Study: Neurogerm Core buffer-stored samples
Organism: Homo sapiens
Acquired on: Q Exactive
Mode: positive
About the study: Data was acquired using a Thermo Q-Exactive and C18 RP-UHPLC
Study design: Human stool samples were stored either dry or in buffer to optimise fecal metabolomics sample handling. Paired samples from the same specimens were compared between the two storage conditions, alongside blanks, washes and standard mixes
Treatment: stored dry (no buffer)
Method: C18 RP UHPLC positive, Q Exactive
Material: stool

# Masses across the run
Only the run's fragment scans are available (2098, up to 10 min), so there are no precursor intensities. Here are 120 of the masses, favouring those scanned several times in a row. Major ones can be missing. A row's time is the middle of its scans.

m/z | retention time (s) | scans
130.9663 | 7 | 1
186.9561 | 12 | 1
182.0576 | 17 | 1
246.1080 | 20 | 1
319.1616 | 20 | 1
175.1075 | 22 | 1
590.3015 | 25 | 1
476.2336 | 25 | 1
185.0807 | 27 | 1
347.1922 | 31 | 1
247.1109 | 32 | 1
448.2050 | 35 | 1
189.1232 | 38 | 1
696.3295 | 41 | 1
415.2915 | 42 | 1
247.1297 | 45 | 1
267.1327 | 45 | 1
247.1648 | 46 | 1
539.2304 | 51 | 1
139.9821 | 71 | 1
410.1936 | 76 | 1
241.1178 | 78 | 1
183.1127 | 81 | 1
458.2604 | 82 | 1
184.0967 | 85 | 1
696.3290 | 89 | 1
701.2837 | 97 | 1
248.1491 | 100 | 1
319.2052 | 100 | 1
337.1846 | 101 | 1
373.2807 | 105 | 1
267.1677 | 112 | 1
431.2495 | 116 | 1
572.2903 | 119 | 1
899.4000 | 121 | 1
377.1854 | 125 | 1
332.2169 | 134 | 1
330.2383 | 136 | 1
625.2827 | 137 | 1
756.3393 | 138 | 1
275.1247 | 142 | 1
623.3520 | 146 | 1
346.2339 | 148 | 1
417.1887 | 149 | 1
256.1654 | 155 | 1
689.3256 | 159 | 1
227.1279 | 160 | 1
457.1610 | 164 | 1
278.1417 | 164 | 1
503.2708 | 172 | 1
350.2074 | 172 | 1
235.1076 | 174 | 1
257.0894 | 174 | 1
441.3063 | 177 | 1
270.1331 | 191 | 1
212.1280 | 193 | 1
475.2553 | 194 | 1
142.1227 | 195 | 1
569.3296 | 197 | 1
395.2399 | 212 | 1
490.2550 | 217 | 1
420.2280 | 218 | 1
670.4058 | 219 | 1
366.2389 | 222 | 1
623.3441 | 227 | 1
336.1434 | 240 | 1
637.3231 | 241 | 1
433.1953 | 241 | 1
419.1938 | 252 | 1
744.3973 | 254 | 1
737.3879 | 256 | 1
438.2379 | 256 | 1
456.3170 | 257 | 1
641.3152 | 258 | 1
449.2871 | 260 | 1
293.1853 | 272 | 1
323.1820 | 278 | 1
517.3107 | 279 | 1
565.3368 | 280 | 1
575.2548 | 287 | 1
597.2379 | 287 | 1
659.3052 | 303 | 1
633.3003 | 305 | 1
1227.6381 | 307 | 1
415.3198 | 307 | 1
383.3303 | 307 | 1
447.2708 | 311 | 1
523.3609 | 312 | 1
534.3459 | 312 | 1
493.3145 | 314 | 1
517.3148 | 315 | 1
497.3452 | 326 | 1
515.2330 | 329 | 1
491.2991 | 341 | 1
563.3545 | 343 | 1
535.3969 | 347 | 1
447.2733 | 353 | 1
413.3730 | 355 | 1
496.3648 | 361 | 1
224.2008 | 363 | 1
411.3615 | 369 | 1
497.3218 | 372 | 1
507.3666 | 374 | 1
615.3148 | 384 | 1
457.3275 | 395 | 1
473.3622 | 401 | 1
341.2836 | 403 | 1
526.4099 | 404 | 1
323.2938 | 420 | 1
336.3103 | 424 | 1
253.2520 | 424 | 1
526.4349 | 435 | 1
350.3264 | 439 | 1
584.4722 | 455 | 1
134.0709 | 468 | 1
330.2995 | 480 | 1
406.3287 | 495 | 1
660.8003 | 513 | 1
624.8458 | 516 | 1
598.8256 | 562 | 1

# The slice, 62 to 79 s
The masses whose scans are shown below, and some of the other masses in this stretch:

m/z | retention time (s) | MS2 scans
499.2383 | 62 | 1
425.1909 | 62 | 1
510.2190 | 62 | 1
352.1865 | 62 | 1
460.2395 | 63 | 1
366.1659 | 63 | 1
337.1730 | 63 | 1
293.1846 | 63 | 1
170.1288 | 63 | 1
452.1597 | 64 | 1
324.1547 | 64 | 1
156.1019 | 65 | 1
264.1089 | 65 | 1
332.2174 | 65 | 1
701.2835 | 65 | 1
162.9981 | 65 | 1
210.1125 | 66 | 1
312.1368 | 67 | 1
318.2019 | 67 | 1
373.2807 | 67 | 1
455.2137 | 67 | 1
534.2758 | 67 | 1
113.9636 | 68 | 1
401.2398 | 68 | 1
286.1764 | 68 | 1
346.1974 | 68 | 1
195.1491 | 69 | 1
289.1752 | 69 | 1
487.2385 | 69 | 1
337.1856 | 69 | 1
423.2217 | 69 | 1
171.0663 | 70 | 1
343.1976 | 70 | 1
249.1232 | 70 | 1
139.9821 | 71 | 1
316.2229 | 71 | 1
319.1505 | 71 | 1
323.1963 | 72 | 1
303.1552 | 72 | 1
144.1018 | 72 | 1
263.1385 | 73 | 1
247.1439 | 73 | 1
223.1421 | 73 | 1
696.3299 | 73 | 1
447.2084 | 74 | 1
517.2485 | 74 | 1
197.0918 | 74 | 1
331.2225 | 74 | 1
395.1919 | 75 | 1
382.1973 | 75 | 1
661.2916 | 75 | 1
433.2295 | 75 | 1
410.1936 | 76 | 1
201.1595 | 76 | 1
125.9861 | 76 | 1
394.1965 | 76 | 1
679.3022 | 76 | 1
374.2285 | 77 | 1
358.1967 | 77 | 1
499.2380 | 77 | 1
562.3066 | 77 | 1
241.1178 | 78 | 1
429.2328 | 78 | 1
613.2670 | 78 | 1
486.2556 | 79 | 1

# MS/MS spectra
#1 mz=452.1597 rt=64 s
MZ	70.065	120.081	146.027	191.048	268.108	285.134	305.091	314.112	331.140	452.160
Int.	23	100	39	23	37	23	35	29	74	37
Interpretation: Ion formula C19H26N5O6S+; adduct and structure open.
Annotated peaks:
70.065 C4H8N+
120.081 C8H10N+
146.027 C5H8NO2S+
331.140 C16H19N4O4+ loss of C3H7NO2S
452.160 precursor

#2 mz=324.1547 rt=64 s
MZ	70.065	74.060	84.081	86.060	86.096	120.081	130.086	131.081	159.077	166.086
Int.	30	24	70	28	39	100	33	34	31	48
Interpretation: C15H22N3O5+; most likely C15H21N3O5 as [M+H]+. No structure assigned. Class: Polypeptides.
Annotated peaks:
70.065 C4H8N+
74.060 C3H8NO+
84.081 C5H10N+
86.060 C4H8NO+
86.096 C5H12N+
120.081 C8H10N+
130.086 C6H12NO2+ loss of C9H10N2O3
131.081 C5H11N2O2+ loss of C10H11NO3
159.077 C6H11N2O3+ loss of C9H11NO2
166.086 C9H12NO2+ loss of C6H10N2O3
Candidates for C15H21N3O5 [M+H]+, with the chance of each:
Ala-Ser-Phe, CC(N)C(=O)NC(CO)C(=O)NC(Cc1ccccc1)C(=O)O (29%)
Ser-Ala-Phe, CC(NC(=O)C(N)CO)C(=O)NC(Cc1ccccc1)C(=O)O (8%)
not listed (63%)

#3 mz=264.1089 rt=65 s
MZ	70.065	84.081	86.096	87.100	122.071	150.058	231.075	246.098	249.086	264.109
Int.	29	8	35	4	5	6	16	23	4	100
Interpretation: Precursor loses H2O to 246.098. Low-mass fragments fit 86.096 C5H12N+, 84.081 C5H10N+, 70.065 C4H8N+. Commonly read as 86.096 (leucine or isoleucine immonium), 84.081 (lysine or pipecolate immonium), 70.065 (proline immonium), though other structures fit. No formula scored well. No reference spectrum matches.

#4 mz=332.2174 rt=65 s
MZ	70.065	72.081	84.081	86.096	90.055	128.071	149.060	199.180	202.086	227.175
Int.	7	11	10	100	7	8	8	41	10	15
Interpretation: C15H30N3O5+; most likely C15H29N3O5 as [M+H]+. No structure assigned.
Annotated peaks:
70.065 C4H8N+
72.081 C4H10N+
84.081 C5H10N+
86.096 C5H12N+
90.055 C3H8NO2+
128.071 C6H10NO2+
149.060 C9H9O2+
199.180 C11H23N2O+ loss of C4H7NO4
227.175 C12H23N2O2+ loss of C3H7NO3
Candidates for C15H29N3O5 [M+H]+, with the chance of each:
Leu-Leu-Ser, CC(C)CC(N)C(=O)NC(CC(C)C)C(=O)NC(CO)C(=O)O (15%)
Ile-Leu-Ser, CCC(C)C(N)C(=O)NC(CC(C)C)C(=O)NC(CO)C(=O)O (7%)
Leu-Ile-Ser, CCC(C)C(NC(=O)C(N)CC(C)C)C(=O)NC(CO)C(=O)O (6%)
not listed (72%)

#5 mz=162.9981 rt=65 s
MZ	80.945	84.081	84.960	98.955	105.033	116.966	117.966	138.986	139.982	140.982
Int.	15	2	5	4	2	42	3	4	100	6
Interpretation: Reads as inorganic or metal-containing ion.

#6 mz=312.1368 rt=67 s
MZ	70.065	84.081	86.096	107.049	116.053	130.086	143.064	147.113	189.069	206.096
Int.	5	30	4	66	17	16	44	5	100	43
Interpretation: C14H22N3O3S+; most likely C14H21N3O3S as [M+H]+. No structure assigned. Class: Carboxylic acids and derivatives.
Annotated peaks:
70.065 C4H8N+
84.081 C5H10N+
86.096 C5H12N+
107.049 C7H7O+
116.053 C5H10NS+ loss of C9H12N2O3
130.086 C6H12NO2+ loss of C8H10N2OS
143.064 C6H11N2S+ loss of C8H11NO3
147.113 C6H15N2O2+ loss of C8H7NOS
189.069 C7H13N2O2S+ loss of C7H9NO
206.096 C7H16N3O2S+ loss of C7H6O

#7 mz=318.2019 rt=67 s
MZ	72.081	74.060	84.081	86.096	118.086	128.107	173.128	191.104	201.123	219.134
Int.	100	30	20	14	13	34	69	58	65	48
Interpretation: C14H28N3O5+; most likely C14H27N3O5 as [M+H]+. No structure assigned.
Annotated peaks:
72.081 C4H10N+
74.060 C3H8NO+
84.081 C5H10N+
86.096 C5H12N+
118.086 C5H12NO2+
128.107 C7H14NO+ loss of C7H14N2O4
173.128 C8H17N2O2+ loss of C6H11NO3
201.123 C9H17N2O3+ loss of C5H11NO2
219.134 C9H19N2O4+ loss of C5H9NO
Candidates for C14H27N3O5 [M+H]+, with the chance of each:
Val-Thr-Val, CC(C)C(N)C(=O)NC(C(=O)NC(C(=O)O)C(C)C)C(C)O (49%)
not listed (51%)

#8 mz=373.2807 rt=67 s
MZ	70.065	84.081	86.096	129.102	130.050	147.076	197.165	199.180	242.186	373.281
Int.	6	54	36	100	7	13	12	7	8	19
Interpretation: C18H37N4O4+; most likely C18H36N4O4 as [M+H]+. No structure assigned. Class: Polypeptides.
Annotated peaks:
70.065 C4H8N+
84.081 C5H10N+
86.096 C5H12N+
129.102 C6H13N2O+
130.050 C5H8NO3+
147.076 C5H11N2O3+
197.165 C11H21N2O+ loss of C7H16N2O3
199.180 C11H23N2O+ loss of C7H14N2O3
242.186 C12H24N3O2+ loss of C6H13NO2
373.281 precursor
Candidates for C18H36N4O4 [M+H]+, with the chance of each:
Lys-Leu-Leu, CC(C)CC(NC(=O)C(CC(C)C)NC(=O)C(N)CCCCN)C(=O)O (8%)
Lys-Leu-Ile, CCC(C)C(NC(=O)C(CC(C)C)NC(=O)C(N)CCCCN)C(=O)O (4%)
Lys-Ile-Leu, CCC(C)C(NC(=O)C(N)CCCCN)C(=O)NC(CC(C)C)C(=O)O (4%)
Lys-Ile-Ile, CCC(C)C(NC(=O)C(NC(=O)C(N)CCCCN)C(C)CC)C(=O)O (4%)
not listed (80%)

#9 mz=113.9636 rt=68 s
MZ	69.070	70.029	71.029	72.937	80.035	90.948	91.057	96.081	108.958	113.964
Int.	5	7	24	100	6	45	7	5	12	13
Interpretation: Likely iron adduct ion: FeC2H4NO+.

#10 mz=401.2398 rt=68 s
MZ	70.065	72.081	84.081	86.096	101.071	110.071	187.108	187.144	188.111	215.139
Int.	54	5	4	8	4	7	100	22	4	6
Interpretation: C18H33N4O6+; most likely C18H32N4O6 as [M+H]+. No structure assigned. Class: Polypeptides.
Annotated peaks:
70.065 C4H8N+
72.081 C4H10N+
84.081 C5H10N+
86.096 C5H12N+
101.071 C4H9N2O+
110.071 C5H8N3+
187.108 C8H15N2O3+
187.144 C9H19N2O2+
215.139 C10H19N2O3+ loss of C8H14N2O3
Candidates for C18H32N4O6 [M+H]+, with the chance of each:
CCC(C)C(NC(=O)C(N)C(C)O)C(=O)N1CCCC1C(=O)NC(C)C(=O)O (in silico) (8%)
CC(C)CC(NC(=O)C(N)C(C)O)C(=O)N1CCCC1C(=O)NC(C)C(=O)O (in silico) (6%)
not listed (86%)

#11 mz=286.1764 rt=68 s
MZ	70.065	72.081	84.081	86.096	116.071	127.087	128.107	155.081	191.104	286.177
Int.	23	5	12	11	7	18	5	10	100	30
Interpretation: Ion formula probably C13H24N3O4+. Another ion of the same compound would help confirm this.

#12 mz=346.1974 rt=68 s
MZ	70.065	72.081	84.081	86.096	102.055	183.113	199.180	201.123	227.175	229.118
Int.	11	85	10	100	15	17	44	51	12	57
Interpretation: C15H28N3O6+; most likely C15H27N3O6 as [M+H]+. No structure assigned.
Annotated peaks:
70.065 C4H8N+
72.081 C4H10N+
84.081 C5H10N+
86.096 C5H12N+
102.055 C4H8NO2+
183.113 C9H15N2O2+ loss of C6H13NO4
199.180 C11H23N2O+ loss of C4H5NO5
201.123 C9H17N2O3+ loss of C6H11NO3
227.175 C12H23N2O2+ loss of C3H5NO4
229.118 C10H17N2O4+ loss of C5H11NO2

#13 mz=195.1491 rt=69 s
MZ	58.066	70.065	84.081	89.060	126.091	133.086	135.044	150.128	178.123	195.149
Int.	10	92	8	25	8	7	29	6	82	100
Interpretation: Ion formula C11H19N2O+; adduct and structure open.
Annotated peaks:
58.066 C3H8N+ loss of C8H11NO
70.065 C4H8N+ loss of C7H11NO
84.081 C5H10N+ loss of C6H9NO
126.091 C7H12NO+ loss of C4H7N
150.128 C10H16N+ loss of CH3NO
178.123 C11H16NO+ loss of NH3
195.149 precursor

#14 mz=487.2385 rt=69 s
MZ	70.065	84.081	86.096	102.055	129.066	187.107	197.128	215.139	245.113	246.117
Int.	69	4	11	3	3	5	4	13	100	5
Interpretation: Ion formula C21H35N4O9+; adduct and structure open. Class: Polypeptides.
Annotated peaks:
70.065 C4H8N+
84.081 C5H10N+
86.096 C5H12N+
187.107 C8H15N2O3+
197.128 C10H17N2O2+
215.139 C10H19N2O3+
245.113 C10H17N2O5+

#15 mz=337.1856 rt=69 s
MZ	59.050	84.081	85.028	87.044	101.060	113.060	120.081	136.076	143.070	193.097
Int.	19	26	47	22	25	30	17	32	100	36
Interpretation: Low-mass fragments fit 120.081 C8H10N+, 87.044 C4H7O2+, 85.028 C4H5O2+, 84.081 C5H10N+, 59.050 C3H7O+. Commonly read as 120.081 (phenylalanine immonium), 84.081 (lysine or pipecolate immonium), though other structures fit. Candidate ion formulas, none certain: C16H25N4O4+, score 0.14. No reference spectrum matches.

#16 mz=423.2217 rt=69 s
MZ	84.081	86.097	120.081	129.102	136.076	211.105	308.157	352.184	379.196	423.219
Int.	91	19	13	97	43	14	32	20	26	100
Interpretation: Elutes with scan 10, and the two masses fit one molecule, C18H32N4O6, as [M+H]+ there and [M+Na]+ here. So this ion is probably C18H32N4NaO6+.
Annotated peaks:
84.081 C5H10N+
86.097 C5H12N+
120.081 C8H10N+
129.102 C6H13N2O+
136.076 C8H10NO+
308.157 C13H23N3NaO4+ loss of C5H9NO2
352.184 C15H27N3NaO5+ loss of C3H5NO
423.219 precursor

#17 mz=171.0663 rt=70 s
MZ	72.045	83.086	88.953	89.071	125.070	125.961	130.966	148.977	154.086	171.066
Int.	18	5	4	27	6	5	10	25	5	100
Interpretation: Low-mass fragments fit 83.086 C6H11+. No formula scored well. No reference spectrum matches.

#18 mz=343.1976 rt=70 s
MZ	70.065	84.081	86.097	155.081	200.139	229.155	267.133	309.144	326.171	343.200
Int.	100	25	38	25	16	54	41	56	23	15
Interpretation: C15H27N4O5+; most likely C15H26N4O5 as [M+H]+. No structure assigned. Class: Carboxylic acids and derivatives.
Annotated peaks:
70.065 C4H8N+
84.081 C5H10N+
86.097 C5H12N+
155.081 C7H11N2O2+ loss of C8H16N2O3
200.139 C9H18N3O2+ loss of C6H9NO3
229.155 C11H21N2O3+ loss of C4H6N2O2
267.133 C13H19N2O4+ loss of C2H8N2O
326.171 C15H24N3O5+ loss of NH3
343.200 precursor
Candidates for C15H26N4O5 [M+H]+, with the chance of each:
Asn-Ile-Pro, CCC(C)C(NC(=O)C(N)CC(N)=O)C(=O)N1CCCC1C(=O)O (12%)
Asn-Leu-Pro, CC(C)CC(NC(=O)C(N)CC(N)=O)C(=O)N1CCCC1C(=O)O (5%)
not listed (83%)

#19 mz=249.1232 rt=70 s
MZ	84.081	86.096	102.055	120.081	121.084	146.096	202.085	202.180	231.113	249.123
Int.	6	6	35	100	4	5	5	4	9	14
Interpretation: C13H17N2O3+; most likely C13H16N2O3 as [M+H]+. No structure assigned. Class: Carboxylic acids and derivatives.
Annotated peaks:
84.081 C5H10N+ loss of C8H7NO3
86.096 C5H12N+ loss of C8H5NO3
102.055 C4H8NO2+ loss of C9H9NO
120.081 C8H10N+ loss of C5H7NO3
146.096 C10H12N+ loss of C3H5NO3
202.085 C12H12NO2+ loss of CH5NO
231.113 C13H15N2O2+ loss of H2O
249.123 precursor
Candidates for C13H16N2O3 [M+H]+, with the chance of each:
NC(Cc1ccccc1)C(=O)N1CCC1C(=O)O (24%)
CC1OC(=O)C1NC(=O)C(N)Cc1ccccc1 (4%)
not listed (72%)

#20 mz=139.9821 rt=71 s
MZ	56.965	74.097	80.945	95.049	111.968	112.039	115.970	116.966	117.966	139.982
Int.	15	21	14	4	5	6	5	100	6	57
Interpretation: Reads as inorganic or metal-containing ion. A better scan would help confirm this.

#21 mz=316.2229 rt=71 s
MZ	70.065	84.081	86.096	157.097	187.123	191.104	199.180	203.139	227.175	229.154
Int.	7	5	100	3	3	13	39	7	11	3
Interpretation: C15H30N3O4+; most likely C15H29N3O4 as [M+H]+. No structure assigned.
Annotated peaks:
70.065 C4H8N+
84.081 C5H10N+
86.096 C5H12N+
199.180 C11H23N2O+ loss of C4H7NO3
203.139 C9H19N2O3+ loss of C6H11NO
227.175 C12H23N2O2+ loss of C3H7NO2
Candidates for C15H29N3O4 [M+H]+, with the chance of each:
Ile-Ile-Ala, CCC(C)C(N)C(=O)NC(C(=O)NC(C)C(=O)O)C(C)CC (7%)
Leu-Leu-Ala, CC(C)CC(N)C(=O)NC(CC(C)C)C(=O)NC(C)C(=O)O (6%)
Ile-Leu-Ala, CCC(C)C(N)C(=O)NC(CC(C)C)C(=O)NC(C)C(=O)O (6%)
Leu-Ile-Ala, CCC(C)C(NC(=O)C(N)CC(C)C)C(=O)NC(C)C(=O)O (5%)
not listed (76%)

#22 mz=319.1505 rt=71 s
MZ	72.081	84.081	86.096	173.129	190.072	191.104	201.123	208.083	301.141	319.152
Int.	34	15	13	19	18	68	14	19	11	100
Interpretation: Ion formula probably C13H23N2O7+. This spectrum alone may not be enough to confirm it.
Annotated peaks:
72.081 C4H10N+
84.081 C5H10N+
86.096 C5H12N+
173.129 C8H17N2O2+ loss of C5H6O5
201.123 C9H17N2O3+ loss of C4H6O4
208.083 C10H12N2O3+•
301.141 C13H21N2O6+ loss of H2O
319.152 precursor

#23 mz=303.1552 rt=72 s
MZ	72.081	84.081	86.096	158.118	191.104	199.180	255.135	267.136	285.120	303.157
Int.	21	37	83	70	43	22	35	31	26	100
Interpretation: Precursor loses 2 H2O to 267.136. Low-mass fragments fit 86.096 C5H12N+, 84.081 C5H10N+, 72.081 C4H10N+. Commonly read as 86.096 (leucine or isoleucine immonium), 84.081 (lysine or pipecolate immonium), though other structures fit. No formula scored well. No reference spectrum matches.

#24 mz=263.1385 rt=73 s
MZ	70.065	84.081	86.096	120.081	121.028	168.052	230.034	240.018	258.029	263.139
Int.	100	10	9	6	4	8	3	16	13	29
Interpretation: C14H19N2O3+; most likely C14H18N2O3 as [M+H]+. No structure assigned.
Annotated peaks:
70.065 C4H8N+ loss of C10H11NO3
84.081 C5H10N+ loss of C9H9NO3
86.096 C5H12N+ loss of C9H7NO3
120.081 C8H10N+ loss of C6H9NO3
263.139 precursor

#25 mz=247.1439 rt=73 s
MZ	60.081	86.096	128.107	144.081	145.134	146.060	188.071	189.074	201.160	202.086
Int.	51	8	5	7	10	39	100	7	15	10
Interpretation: Level 3: C14H18N2O2 | [M+H]+ | Hypaphorine or isomer | C[N+](C)(C)C(Cc1c[nH]c2ccccc12)C(=O)[O-].
Annotated peaks:
60.081 C3H10N+ loss of C11H9NO2
144.081 C10H10N+ loss of C4H9NO2
146.060 C9H8NO+ loss of C5H11NO
188.071 C11H10NO2+ loss of C3H9N

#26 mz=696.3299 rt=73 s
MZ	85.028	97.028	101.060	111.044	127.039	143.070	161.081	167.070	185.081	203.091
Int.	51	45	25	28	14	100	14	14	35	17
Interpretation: Ion formula probably C27H54NO19+.
Annotated peaks:
85.028 C4H5O2+
97.028 C5H5O2+
101.060 C5H9O2+
111.044 C6H7O2+
127.039 C6H7O3+
143.070 C7H11O3+
161.081 C7H13O4+
167.070 C9H11O3+
185.081 C9H13O4+
203.091 C9H15O5+

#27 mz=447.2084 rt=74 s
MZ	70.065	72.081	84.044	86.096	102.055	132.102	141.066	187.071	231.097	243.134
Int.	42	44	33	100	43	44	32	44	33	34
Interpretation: C18H31N4O9+; most likely C18H30N4O9 as [M+H]+. No structure assigned. Class: Polypeptides.
Annotated peaks:
70.065 C4H8N+
72.081 C4H10N+
84.044 C4H6NO+
86.096 C5H12N+
102.055 C4H8NO2+
132.102 C6H14NO2+
141.066 C6H9N2O2+
187.071 C7H11N2O4+
231.097 C9H15N2O5+
243.134 C11H19N2O4+

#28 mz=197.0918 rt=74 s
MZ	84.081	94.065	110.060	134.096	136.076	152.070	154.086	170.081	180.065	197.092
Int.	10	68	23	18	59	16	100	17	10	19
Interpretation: Ion formula probably C9H13N2O3+.
Annotated peaks:
84.081 C5H10N+ loss of C4H3NO3
94.065 C6H8N+ loss of C3H5NO3
110.060 C6H8NO+ loss of C3H5NO2
136.076 C8H10NO+ loss of CH3NO2
152.070 C8H10NO2+ loss of CH3NO
154.086 C8H12NO2+ loss of HNCO
170.081 C8H12NO3+ loss of HCN
180.065 C9H10NO3+ loss of NH3
197.092 precursor
Candidates for C9H9NO3 [M+NH4]+, with the chance of each:
4-Acetamidobenzoic acid, CC(=O)Nc1ccc(C(=O)O)cc1 (47%)
not listed (53%)

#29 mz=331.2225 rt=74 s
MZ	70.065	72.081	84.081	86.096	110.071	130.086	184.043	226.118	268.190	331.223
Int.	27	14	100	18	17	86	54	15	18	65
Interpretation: C16H31N2O5+; most likely C16H30N2O5 as [M+H]+. No structure assigned. Class: Carboxylic acids and derivatives.
Annotated peaks:
70.065 C4H8N+
72.081 C4H10N+
84.081 C5H10N+
86.096 C5H12N+
130.086 C6H12NO2+
268.190 C15H26NO3+ loss of CH5NO2
331.223 precursor

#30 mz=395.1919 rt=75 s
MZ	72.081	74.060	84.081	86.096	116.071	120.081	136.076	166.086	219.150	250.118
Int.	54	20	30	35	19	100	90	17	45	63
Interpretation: [M+H]+ of C18H26N4O6; a weak lead is Asn-Tyr-Val, CC(C)C(NC(=O)C(Cc1ccc(O)cc1)NC(=O)C(N)CC(N)=O)C(=O)O or something close to it.
Annotated peaks:
72.081 C4H10N+
74.060 C3H8NO+
84.081 C5H10N+
86.096 C5H12N+
116.071 C5H10NO2+
120.081 C8H10N+
136.076 C8H10NO+
166.086 C9H12NO2+
219.150 C13H19N2O+ loss of C5H8N2O5
250.118 C12H16N3O3+ loss of C6H11NO3

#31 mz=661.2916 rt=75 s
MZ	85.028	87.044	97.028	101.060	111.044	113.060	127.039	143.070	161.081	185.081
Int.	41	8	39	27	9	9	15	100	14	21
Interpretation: Ion formula probably C27H49O18+.
Annotated peaks:
85.028 C4H5O2+
87.044 C4H7O2+
97.028 C5H5O2+
101.060 C5H9O2+
111.044 C6H7O2+
113.060 C6H9O2+
127.039 C6H7O3+
143.070 C7H11O3+
161.081 C7H13O4+
185.081 C9H13O4+

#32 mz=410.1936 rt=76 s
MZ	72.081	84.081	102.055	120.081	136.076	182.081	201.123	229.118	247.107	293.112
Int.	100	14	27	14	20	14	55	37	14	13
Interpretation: C19H28N3O7+; most likely C19H27N3O7 as [M+H]+. No structure assigned.
Annotated peaks:
72.081 C4H10N+
84.081 C5H10N+
102.055 C4H8NO2+
120.081 C8H10N+
136.076 C8H10NO+
182.081 C9H12NO3+
201.123 C9H17N2O3+
229.118 C10H17N2O4+ loss of C9H11NO3
247.107 C13H15N2O3+ loss of C6H13NO4
293.112 C14H17N2O5+ loss of C5H11NO2
Candidates for C19H27N3O7 [M+H]+, with the chance of each:
Val-Glu-Tyr, CC(C)C(N)C(=O)NC(CCC(=O)O)C(=O)NC(Cc1ccc(O)cc1)C(=O)O (15%)
Glu-Val-Tyr, CC(C)C(NC(=O)C(N)CCC(=O)O)C(=O)NC(Cc1ccc(O)cc1)C(=O)O (9%)
not listed (76%)

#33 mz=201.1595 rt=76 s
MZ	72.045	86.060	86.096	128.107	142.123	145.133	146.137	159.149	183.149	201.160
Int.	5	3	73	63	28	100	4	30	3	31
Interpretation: [M+H]+ of C10H20N2O2; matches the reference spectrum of C(C)(=O)NCCCCCNC(=O)CC.
Annotated peaks:
72.045 C3H6NO+ loss of C7H15NO
86.060 C4H8NO+ loss of C6H13NO
86.096 C5H12N+ loss of C5H9NO2
128.107 C7H14NO+ loss of C3H7NO
142.123 C8H16NO+ (piece *CCCCCNC(=O)CC)
145.133 C7H17N2O+ (piece *NCCCCCNC(C)=O)
159.149 C8H19N2O+ loss of C2H2O
183.149 C10H19N2O+ loss of H2O
201.160 precursor

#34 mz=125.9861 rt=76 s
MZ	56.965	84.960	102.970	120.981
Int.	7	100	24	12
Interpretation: Likely calcium adduct ion: CaC3H4NO2+.

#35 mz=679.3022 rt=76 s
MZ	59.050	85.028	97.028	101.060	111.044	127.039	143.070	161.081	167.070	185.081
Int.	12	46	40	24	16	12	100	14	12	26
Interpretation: Ion formula probably C27H51O19+. Another ion of the same compound would help confirm this.
Annotated peaks:
59.050 C3H7O+
85.028 C4H5O2+
97.028 C5H5O2+
101.060 C5H9O2+
111.044 C6H7O2+
127.039 C6H7O3+
143.070 C7H11O3+
161.081 C7H13O4+
167.070 C9H11O3+
185.081 C9H13O4+

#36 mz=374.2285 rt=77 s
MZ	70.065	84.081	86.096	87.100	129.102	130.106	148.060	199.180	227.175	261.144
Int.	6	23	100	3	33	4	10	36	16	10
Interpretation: [M+H]+ of C17H31N3O6; a weak lead is Ile-Ile-Glu, CCC(C)C(N)C(=O)NC(C(=O)NC(CCC(=O)O)C(=O)O)C(C)CC or something close to it.
Annotated peaks:
70.065 C4H8N+
84.081 C5H10N+
86.096 C5H12N+
129.102 C6H13N2O+
148.060 C5H10NO4+
199.180 C11H23N2O+ loss of C6H9NO5
227.175 C12H23N2O2+ loss of C5H9NO4
261.144 C11H21N2O5+ loss of C6H11NO
Candidates for C17H31N3O6 [M+H]+, with the chance of each:
Ile-Ile-Glu, CCC(C)C(N)C(=O)NC(C(=O)NC(CCC(=O)O)C(=O)O)C(C)CC (16%)
Leu-Leu-Glu, CC(C)CC(N)C(=O)NC(CC(C)C)C(=O)NC(CCC(=O)O)C(=O)O (10%)
Ile-Leu-Glu, CCC(C)C(N)C(=O)NC(CC(C)C)C(=O)NC(CCC(=O)O)C(=O)O (7%)
Leu-Ile-Glu, CCC(C)C(NC(=O)C(N)CC(C)C)C(=O)NC(CCC(=O)O)C(=O)O (5%)
not listed (62%)

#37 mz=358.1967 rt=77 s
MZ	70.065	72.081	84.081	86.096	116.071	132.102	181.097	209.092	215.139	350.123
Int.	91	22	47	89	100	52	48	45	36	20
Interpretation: C16H28N3O6+; most likely C16H27N3O6 as [M+H]+. No structure assigned. Class: Carboxylic acids and derivatives.
Annotated peaks:
70.065 C4H8N+
72.081 C4H10N+
84.081 C5H10N+
86.096 C5H12N+
116.071 C5H10NO2+
132.102 C6H14NO2+
181.097 C9H13N2O2+ loss of C7H15NO4
209.092 C10H13N2O3+ loss of C6H15NO3
215.139 C10H19N2O3+ loss of C6H9NO3
Candidates for C16H27N3O6 [M+H]+, with the chance of each:
Glu-Ile-Pro, CCC(C)C(NC(=O)C(N)CCC(=O)O)C(=O)N1CCCC1C(=O)O (19%)
Glu-Leu-Pro, CC(C)CC(NC(=O)C(N)CCC(=O)O)C(=O)N1CCCC1C(=O)O (11%)
not listed (70%)

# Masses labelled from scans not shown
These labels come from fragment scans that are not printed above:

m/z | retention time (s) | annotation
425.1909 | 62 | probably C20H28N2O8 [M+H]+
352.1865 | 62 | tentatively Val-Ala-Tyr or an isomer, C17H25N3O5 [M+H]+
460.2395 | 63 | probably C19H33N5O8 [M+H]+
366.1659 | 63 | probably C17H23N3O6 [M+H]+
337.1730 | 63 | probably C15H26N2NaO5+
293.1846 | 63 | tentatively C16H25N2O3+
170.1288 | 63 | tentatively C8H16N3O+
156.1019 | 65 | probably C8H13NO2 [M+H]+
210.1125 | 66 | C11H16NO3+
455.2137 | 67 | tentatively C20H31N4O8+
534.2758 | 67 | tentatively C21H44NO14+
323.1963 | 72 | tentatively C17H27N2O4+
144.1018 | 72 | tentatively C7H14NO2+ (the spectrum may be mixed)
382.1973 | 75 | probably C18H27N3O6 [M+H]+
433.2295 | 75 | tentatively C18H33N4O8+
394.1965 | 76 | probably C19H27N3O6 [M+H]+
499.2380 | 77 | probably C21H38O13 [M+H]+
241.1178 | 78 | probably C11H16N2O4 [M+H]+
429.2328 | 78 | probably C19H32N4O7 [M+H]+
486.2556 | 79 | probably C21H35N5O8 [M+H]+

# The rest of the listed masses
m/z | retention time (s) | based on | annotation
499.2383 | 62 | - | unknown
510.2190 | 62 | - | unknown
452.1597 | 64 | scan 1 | C19H26N5O6S+
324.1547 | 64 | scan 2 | probably C15H21N3O5 [M+H]+
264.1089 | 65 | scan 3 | unknown
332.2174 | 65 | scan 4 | probably C15H29N3O5 [M+H]+
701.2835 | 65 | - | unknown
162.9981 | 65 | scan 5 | probably an inorganic or metal-containing ion
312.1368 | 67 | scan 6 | probably C14H21N3O3S [M+H]+
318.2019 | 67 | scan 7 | probably C14H27N3O5 [M+H]+
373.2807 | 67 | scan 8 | probably C18H36N4O4 [M+H]+
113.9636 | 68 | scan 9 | probably an iron adduct ion
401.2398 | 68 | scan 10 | probably C18H32N4O6 [M+H]+
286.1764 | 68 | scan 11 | tentatively C13H24N3O4+
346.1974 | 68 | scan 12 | probably C15H27N3O6 [M+H]+
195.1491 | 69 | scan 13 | C11H19N2O+
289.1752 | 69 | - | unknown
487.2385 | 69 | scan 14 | C21H35N4O9+
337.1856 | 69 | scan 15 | unknown
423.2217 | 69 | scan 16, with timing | probably [M+Na]+ of the molecule that gives 401.2398 (C18H32N4O6)
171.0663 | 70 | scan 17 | unknown
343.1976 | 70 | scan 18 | probably C15H26N4O5 [M+H]+
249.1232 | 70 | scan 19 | probably C13H16N2O3 [M+H]+
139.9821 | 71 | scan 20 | probably an inorganic or metal-containing ion
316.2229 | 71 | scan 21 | probably C15H29N3O4 [M+H]+
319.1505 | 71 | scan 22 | tentatively C13H23N2O7+
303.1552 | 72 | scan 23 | unknown
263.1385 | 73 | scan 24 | probably C14H18N2O3 [M+H]+
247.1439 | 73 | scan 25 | tentatively Hypaphorine or an isomer, C14H18N2O2 [M+H]+
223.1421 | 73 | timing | probably [M+Na]+ of the molecule that gives 201.1595 (putatively CCC(=O)NCCCCCNC(C)=O)
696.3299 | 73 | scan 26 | tentatively C27H54NO19+
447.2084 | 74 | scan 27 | probably C18H30N4O9 [M+H]+
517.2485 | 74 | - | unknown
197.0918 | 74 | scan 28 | tentatively C9H13N2O3+
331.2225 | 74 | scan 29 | probably C16H30N2O5 [M+H]+
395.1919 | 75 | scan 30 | tentatively Asn-Tyr-Val or an isomer, C18H26N4O6 [M+H]+
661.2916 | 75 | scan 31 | tentatively C27H49O18+
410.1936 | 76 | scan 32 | probably C19H27N3O7 [M+H]+
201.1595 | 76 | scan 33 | putatively CCC(=O)NCCCCCNC(C)=O, C10H20N2O2 [M+H]+
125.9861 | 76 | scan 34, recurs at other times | probably a calcium adduct ion (perhaps background, or a peak's tail)
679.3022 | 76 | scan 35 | tentatively C27H51O19+
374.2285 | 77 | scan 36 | tentatively Ile-Ile-Glu or an isomer, C17H31N3O6 [M+H]+
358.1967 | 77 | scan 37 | probably C16H27N3O6 [M+H]+
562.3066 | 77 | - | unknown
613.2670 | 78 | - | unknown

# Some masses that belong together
- At 68 s, 2 masses probably come from one molecule, C18H32N4O6: 401.2398 [M+H]+ and 423.2217 [M+Na]+.
- At 76 s, 2 masses probably come from one molecule, putatively CCC(=O)NCCCCCNC(C)=O (C10H20N2O2): 201.1595 [M+H]+ and 223.1421 [M+Na]+.